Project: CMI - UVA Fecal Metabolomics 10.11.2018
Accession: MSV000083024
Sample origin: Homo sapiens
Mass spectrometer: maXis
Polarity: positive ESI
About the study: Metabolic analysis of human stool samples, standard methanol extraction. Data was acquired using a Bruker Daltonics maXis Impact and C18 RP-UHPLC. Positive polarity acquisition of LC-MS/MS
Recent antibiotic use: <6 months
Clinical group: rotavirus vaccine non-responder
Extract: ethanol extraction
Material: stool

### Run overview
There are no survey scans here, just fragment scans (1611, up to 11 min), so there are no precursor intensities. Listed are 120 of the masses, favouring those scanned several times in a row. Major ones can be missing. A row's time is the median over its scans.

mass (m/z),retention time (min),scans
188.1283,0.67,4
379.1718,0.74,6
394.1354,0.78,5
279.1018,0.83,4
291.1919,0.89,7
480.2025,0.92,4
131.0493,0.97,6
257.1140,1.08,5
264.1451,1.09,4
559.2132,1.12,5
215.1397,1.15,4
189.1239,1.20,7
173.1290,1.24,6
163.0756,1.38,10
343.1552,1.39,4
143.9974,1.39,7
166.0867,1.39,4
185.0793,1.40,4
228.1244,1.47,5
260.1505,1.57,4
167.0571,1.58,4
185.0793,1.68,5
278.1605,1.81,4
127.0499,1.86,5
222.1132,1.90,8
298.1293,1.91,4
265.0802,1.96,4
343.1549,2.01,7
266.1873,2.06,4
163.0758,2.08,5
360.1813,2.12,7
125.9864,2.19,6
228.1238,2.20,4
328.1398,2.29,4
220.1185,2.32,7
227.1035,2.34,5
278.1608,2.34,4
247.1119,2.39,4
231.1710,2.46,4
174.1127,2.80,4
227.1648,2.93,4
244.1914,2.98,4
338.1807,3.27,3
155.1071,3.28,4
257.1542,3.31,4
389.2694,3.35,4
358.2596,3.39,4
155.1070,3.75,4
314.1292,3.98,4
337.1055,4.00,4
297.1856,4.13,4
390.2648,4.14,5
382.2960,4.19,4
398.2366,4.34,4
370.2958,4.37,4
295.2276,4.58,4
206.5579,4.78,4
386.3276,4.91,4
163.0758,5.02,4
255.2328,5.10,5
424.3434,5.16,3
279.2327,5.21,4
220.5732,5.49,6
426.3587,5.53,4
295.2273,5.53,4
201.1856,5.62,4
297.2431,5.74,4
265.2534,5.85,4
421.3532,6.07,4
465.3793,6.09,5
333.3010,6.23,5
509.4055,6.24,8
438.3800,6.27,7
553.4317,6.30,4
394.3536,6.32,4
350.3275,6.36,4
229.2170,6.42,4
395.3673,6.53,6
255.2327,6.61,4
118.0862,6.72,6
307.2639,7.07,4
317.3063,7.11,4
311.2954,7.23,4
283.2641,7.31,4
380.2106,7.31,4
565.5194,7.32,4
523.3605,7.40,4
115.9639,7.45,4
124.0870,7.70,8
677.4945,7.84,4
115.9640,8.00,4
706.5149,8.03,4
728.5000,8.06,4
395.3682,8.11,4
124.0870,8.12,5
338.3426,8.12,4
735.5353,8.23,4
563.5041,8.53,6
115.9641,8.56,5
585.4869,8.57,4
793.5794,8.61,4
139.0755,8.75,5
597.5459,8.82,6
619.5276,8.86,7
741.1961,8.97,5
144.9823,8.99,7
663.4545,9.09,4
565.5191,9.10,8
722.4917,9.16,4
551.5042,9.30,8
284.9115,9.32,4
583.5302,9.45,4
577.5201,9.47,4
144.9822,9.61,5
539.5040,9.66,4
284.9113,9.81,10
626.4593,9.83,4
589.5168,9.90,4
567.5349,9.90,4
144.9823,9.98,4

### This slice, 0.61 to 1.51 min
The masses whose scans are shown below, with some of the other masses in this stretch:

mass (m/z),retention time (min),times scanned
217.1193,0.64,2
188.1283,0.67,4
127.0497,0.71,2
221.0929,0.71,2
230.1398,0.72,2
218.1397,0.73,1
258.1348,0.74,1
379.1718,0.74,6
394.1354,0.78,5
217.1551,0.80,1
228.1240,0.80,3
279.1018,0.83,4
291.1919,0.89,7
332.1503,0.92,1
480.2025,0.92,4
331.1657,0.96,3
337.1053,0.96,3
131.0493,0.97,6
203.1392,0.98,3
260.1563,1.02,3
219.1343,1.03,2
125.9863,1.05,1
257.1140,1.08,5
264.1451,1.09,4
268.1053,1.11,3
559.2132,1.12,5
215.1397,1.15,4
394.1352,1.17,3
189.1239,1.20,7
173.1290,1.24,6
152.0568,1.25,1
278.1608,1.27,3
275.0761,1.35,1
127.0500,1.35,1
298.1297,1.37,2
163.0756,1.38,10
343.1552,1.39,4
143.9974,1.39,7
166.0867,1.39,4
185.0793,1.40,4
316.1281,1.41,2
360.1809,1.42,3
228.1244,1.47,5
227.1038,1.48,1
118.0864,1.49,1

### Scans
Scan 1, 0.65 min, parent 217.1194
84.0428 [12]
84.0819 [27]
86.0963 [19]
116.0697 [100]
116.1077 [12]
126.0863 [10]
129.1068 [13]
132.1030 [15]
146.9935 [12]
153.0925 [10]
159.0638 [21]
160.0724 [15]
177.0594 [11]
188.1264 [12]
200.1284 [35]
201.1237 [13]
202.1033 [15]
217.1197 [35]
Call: The ion is C9H17N2O4+. A better scan would help confirm this.

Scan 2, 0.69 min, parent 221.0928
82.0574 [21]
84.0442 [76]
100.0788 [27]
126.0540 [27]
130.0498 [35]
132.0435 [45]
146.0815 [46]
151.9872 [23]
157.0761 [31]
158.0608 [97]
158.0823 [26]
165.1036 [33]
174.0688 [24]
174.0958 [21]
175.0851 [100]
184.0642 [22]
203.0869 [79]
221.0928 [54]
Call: C11H13N2O3+; most likely C11H12N2O3 as [M+H]+. No structure assigned.

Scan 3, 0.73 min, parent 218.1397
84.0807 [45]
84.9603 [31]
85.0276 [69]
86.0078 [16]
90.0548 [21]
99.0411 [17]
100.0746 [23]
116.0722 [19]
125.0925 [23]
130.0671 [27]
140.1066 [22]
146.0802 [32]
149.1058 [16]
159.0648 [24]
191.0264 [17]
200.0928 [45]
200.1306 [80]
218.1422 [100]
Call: Mass differences fit C3H9N to 159.0648. Small ions: 90.0548 C3H8NO2+, 84.0807 C5H10N+. Possible markers: 84.0807 (lysine or pipecolate immonium).

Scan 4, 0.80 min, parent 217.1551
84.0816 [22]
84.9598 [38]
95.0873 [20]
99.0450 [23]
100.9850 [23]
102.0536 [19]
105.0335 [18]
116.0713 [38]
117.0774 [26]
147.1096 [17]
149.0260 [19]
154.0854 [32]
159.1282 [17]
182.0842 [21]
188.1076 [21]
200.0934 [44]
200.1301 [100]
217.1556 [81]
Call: The ion is C10H21N2O3+. A better scan would help confirm this. Much of the strong signal is not assigned to this ion.

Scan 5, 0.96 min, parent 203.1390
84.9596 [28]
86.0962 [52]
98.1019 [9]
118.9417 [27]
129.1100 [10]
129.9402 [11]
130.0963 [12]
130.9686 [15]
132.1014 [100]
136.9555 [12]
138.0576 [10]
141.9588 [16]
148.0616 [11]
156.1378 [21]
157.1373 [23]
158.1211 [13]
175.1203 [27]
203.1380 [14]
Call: C9H19N2O3+; most likely C9H18N2O3 as [M+H]+. No structure assigned.

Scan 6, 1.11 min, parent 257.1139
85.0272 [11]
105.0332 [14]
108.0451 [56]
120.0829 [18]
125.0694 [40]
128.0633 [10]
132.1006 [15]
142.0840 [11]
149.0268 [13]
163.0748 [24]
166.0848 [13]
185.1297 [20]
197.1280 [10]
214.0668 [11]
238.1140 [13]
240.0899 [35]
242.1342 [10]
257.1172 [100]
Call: Small ions: 108.0451 C6H6NO+.

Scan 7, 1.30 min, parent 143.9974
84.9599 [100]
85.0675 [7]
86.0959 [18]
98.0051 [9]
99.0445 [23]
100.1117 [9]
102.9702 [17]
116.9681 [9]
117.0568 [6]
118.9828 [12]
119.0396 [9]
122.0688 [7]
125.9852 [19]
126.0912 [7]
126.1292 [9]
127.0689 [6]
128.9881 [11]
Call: Unknown.

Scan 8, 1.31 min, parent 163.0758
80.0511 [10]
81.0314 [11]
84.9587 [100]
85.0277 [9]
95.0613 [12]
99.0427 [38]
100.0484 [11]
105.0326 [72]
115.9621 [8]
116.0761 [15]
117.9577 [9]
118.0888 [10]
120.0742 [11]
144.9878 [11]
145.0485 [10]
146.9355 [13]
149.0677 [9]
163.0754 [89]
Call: The ion is C10H11O2+. A better scan would help confirm this.

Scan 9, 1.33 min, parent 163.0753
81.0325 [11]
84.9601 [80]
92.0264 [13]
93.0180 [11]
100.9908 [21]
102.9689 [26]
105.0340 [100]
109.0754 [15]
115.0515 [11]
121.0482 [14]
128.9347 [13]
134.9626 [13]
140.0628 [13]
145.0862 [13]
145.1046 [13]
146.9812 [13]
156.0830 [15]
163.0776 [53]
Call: Small ions: 109.0754 C6H9N2+.

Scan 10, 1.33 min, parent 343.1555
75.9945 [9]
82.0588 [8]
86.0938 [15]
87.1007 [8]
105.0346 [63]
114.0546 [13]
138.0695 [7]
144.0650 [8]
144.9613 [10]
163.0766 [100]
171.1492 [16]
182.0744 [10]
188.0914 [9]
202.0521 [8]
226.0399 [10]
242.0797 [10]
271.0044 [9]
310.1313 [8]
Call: The ion is C20H23O5+. A better scan would help confirm this.

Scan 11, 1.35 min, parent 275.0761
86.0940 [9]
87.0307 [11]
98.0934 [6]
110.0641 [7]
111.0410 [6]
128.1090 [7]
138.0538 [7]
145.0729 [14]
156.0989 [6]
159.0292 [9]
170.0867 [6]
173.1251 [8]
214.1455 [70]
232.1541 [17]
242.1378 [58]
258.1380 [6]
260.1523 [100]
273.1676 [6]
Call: Small ions: 159.0292 C6H7O5+.

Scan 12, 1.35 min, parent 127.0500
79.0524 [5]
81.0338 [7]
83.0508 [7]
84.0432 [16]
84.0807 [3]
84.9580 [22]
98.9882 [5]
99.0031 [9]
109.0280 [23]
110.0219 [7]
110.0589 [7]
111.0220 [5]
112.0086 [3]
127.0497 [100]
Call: Tentative composition C5H7N2O2+. This spectrum alone may not be enough to confirm it.

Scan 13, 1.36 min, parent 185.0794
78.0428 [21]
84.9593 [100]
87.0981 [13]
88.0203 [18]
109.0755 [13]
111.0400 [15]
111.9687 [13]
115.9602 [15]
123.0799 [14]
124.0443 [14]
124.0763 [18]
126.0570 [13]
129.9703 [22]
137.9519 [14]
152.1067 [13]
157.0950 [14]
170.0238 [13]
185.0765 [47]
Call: Small ions: 109.0755 C6H9N2+.

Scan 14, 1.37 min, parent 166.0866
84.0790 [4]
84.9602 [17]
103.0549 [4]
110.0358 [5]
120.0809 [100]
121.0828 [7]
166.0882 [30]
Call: The ion is C9H12NO2+. A better scan would help confirm this. Estimated probability 0.98.
Assigned peaks: 103.0549 = C8H7+ (CH5NO2 lost); 120.0809 = C8H10N+ (CH2O2 lost); 166.0882 = C9H12NO2+ (precursor)

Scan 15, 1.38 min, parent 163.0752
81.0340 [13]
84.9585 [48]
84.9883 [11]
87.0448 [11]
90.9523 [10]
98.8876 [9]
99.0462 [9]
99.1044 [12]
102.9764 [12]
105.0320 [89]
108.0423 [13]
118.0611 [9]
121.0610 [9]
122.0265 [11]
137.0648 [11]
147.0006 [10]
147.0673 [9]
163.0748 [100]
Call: The ion is C10H11O2+. A better scan would help confirm this.

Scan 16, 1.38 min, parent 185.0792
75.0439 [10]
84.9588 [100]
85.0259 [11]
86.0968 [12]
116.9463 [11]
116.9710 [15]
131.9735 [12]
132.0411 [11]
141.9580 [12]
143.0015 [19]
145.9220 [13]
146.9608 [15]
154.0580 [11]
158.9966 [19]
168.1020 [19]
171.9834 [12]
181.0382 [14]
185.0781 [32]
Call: Small ions: 75.0439 C3H7O2+.

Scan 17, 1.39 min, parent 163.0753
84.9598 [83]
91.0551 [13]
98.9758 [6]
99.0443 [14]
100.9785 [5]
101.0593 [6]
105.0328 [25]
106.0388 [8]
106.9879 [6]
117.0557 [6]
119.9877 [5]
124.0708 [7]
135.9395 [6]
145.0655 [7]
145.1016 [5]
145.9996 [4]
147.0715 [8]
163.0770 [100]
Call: The ion is C10H11O2+. A better scan would help confirm this.

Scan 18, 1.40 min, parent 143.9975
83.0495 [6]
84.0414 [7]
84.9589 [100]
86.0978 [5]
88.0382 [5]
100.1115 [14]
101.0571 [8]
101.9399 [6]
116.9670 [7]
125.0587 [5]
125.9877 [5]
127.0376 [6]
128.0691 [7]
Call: No annotation.

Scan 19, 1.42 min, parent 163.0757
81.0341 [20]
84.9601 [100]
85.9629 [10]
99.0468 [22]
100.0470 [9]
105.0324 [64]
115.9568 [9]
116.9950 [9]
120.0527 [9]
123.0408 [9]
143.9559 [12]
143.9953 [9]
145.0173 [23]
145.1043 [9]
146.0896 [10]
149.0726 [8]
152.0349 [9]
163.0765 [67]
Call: C10H11O2+; most likely C10H10O2 as [M+H]+. No structure assigned.

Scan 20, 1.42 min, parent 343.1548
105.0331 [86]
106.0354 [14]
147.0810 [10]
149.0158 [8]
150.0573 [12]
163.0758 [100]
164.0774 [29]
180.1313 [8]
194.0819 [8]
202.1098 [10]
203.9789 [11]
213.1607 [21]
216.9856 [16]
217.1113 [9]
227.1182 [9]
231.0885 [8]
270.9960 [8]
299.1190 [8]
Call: [M+H]+ of C20H22O5; probably Di(propylene glycol) dibenzoate, CC(COCC(C)OC(=O)c1ccccc1)OC(=O)c1ccccc1 or a near isomer. Estimated probability 0.74.
Ranked candidates for C20H22O5 [M+H]+: Di(propylene glycol) dibenzoate, CC(COCC(C)OC(=O)c1ccccc1)OC(=O)c1ccccc1: 38%; 2-(2-benzoyloxypropoxy)propyl benzoate, CC(COC(=O)c1ccccc1)OCC(C)OC(=O)c1ccccc1: 24%; 3-(3-benzoyloxypropoxy)propyl benzoate, O=C(OCCCOCCCOC(=O)c1ccccc1)c1ccccc1: 11%; 3-(2-benzoyloxypropoxy)propyl benzoate, CC(COCCCOC(=O)c1ccccc1)OC(=O)c1ccccc1: 3%; other: 24%
Assigned peaks: 105.0331 = C7H5O+; 147.0810 = C10H11O+; 163.0758 = C10H11O2+

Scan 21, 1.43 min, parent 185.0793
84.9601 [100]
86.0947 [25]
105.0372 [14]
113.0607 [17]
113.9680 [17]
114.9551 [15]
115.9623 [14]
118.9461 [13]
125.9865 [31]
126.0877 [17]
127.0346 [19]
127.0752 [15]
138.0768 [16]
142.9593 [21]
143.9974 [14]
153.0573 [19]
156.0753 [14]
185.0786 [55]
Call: Not annotated.

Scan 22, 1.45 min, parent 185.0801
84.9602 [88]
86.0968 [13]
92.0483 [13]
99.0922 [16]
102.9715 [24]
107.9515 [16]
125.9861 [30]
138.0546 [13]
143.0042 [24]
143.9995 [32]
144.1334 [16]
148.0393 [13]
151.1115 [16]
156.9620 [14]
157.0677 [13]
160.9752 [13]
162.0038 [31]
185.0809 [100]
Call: No annotation.

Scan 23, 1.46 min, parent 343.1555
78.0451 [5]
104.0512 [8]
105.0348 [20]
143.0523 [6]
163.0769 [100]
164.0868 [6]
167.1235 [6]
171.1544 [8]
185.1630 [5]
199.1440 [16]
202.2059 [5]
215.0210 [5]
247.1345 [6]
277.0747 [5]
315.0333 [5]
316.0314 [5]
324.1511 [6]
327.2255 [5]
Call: Tentative composition C20H23O5+.

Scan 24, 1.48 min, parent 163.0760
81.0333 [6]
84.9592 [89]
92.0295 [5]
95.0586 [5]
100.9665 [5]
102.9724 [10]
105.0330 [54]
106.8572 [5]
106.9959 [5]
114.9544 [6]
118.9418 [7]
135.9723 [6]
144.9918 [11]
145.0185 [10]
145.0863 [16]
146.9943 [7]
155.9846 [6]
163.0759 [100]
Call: Tentative composition C10H11O2+.

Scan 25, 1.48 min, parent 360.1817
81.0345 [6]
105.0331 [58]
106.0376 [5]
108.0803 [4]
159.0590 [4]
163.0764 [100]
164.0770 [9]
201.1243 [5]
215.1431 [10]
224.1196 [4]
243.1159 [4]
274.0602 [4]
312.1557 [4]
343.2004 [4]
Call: The ion is C20H26NO5+. A better scan would help confirm this. Estimated probability 0.97.
Assigned peaks: 81.0345 = C5H5O+; 105.0331 = C7H5O+; 108.0803 = C7H10N+; 163.0764 = C10H11O2+; 215.1431 = C15H19O+

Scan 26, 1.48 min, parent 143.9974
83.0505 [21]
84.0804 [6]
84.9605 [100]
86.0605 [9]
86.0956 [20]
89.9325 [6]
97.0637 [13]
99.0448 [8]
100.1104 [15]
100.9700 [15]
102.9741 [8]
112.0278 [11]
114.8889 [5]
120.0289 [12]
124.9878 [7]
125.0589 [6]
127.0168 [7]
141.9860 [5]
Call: No annotation.

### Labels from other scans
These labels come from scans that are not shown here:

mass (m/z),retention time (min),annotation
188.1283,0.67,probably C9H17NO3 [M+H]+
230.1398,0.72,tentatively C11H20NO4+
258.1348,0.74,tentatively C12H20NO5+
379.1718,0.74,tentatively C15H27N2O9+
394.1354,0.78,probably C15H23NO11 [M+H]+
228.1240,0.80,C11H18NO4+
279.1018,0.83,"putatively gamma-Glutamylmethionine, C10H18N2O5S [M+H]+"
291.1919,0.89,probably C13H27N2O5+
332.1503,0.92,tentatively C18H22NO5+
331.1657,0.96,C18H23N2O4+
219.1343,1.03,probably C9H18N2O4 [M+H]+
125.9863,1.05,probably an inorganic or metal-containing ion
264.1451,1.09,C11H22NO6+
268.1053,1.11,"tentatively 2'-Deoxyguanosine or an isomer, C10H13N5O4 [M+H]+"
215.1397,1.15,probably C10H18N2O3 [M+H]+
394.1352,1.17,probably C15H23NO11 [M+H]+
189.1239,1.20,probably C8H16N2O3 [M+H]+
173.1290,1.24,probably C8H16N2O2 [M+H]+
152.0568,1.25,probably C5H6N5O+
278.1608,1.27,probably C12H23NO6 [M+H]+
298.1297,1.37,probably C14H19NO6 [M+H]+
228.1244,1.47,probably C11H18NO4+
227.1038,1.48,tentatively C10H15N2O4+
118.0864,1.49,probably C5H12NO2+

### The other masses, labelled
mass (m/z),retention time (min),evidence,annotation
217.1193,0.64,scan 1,probably C9H17N2O4+
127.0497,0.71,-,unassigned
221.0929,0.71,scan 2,probably C11H12N2O3 [M+H]+
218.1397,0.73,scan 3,unassigned
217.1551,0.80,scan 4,probably C10H21N2O3+ (the spectrum may be mixed)
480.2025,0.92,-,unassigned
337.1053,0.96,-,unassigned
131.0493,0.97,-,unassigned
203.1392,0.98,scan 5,probably C9H18N2O3 [M+H]+
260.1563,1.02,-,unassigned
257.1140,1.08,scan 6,unassigned
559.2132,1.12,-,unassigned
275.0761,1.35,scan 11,unassigned
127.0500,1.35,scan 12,tentatively C5H7N2O2+
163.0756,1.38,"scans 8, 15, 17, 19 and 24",probably C10H10O2 [M+H]+
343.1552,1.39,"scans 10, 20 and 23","likely Di(propylene glycol) dibenzoate or an isomer, C20H22O5 [M+H]+, usually a lab contaminant"
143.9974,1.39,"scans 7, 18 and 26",unassigned
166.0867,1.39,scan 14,probably C9H12NO2+
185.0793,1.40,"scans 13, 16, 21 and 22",unassigned
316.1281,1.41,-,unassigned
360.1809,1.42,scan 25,probably C20H26NO5+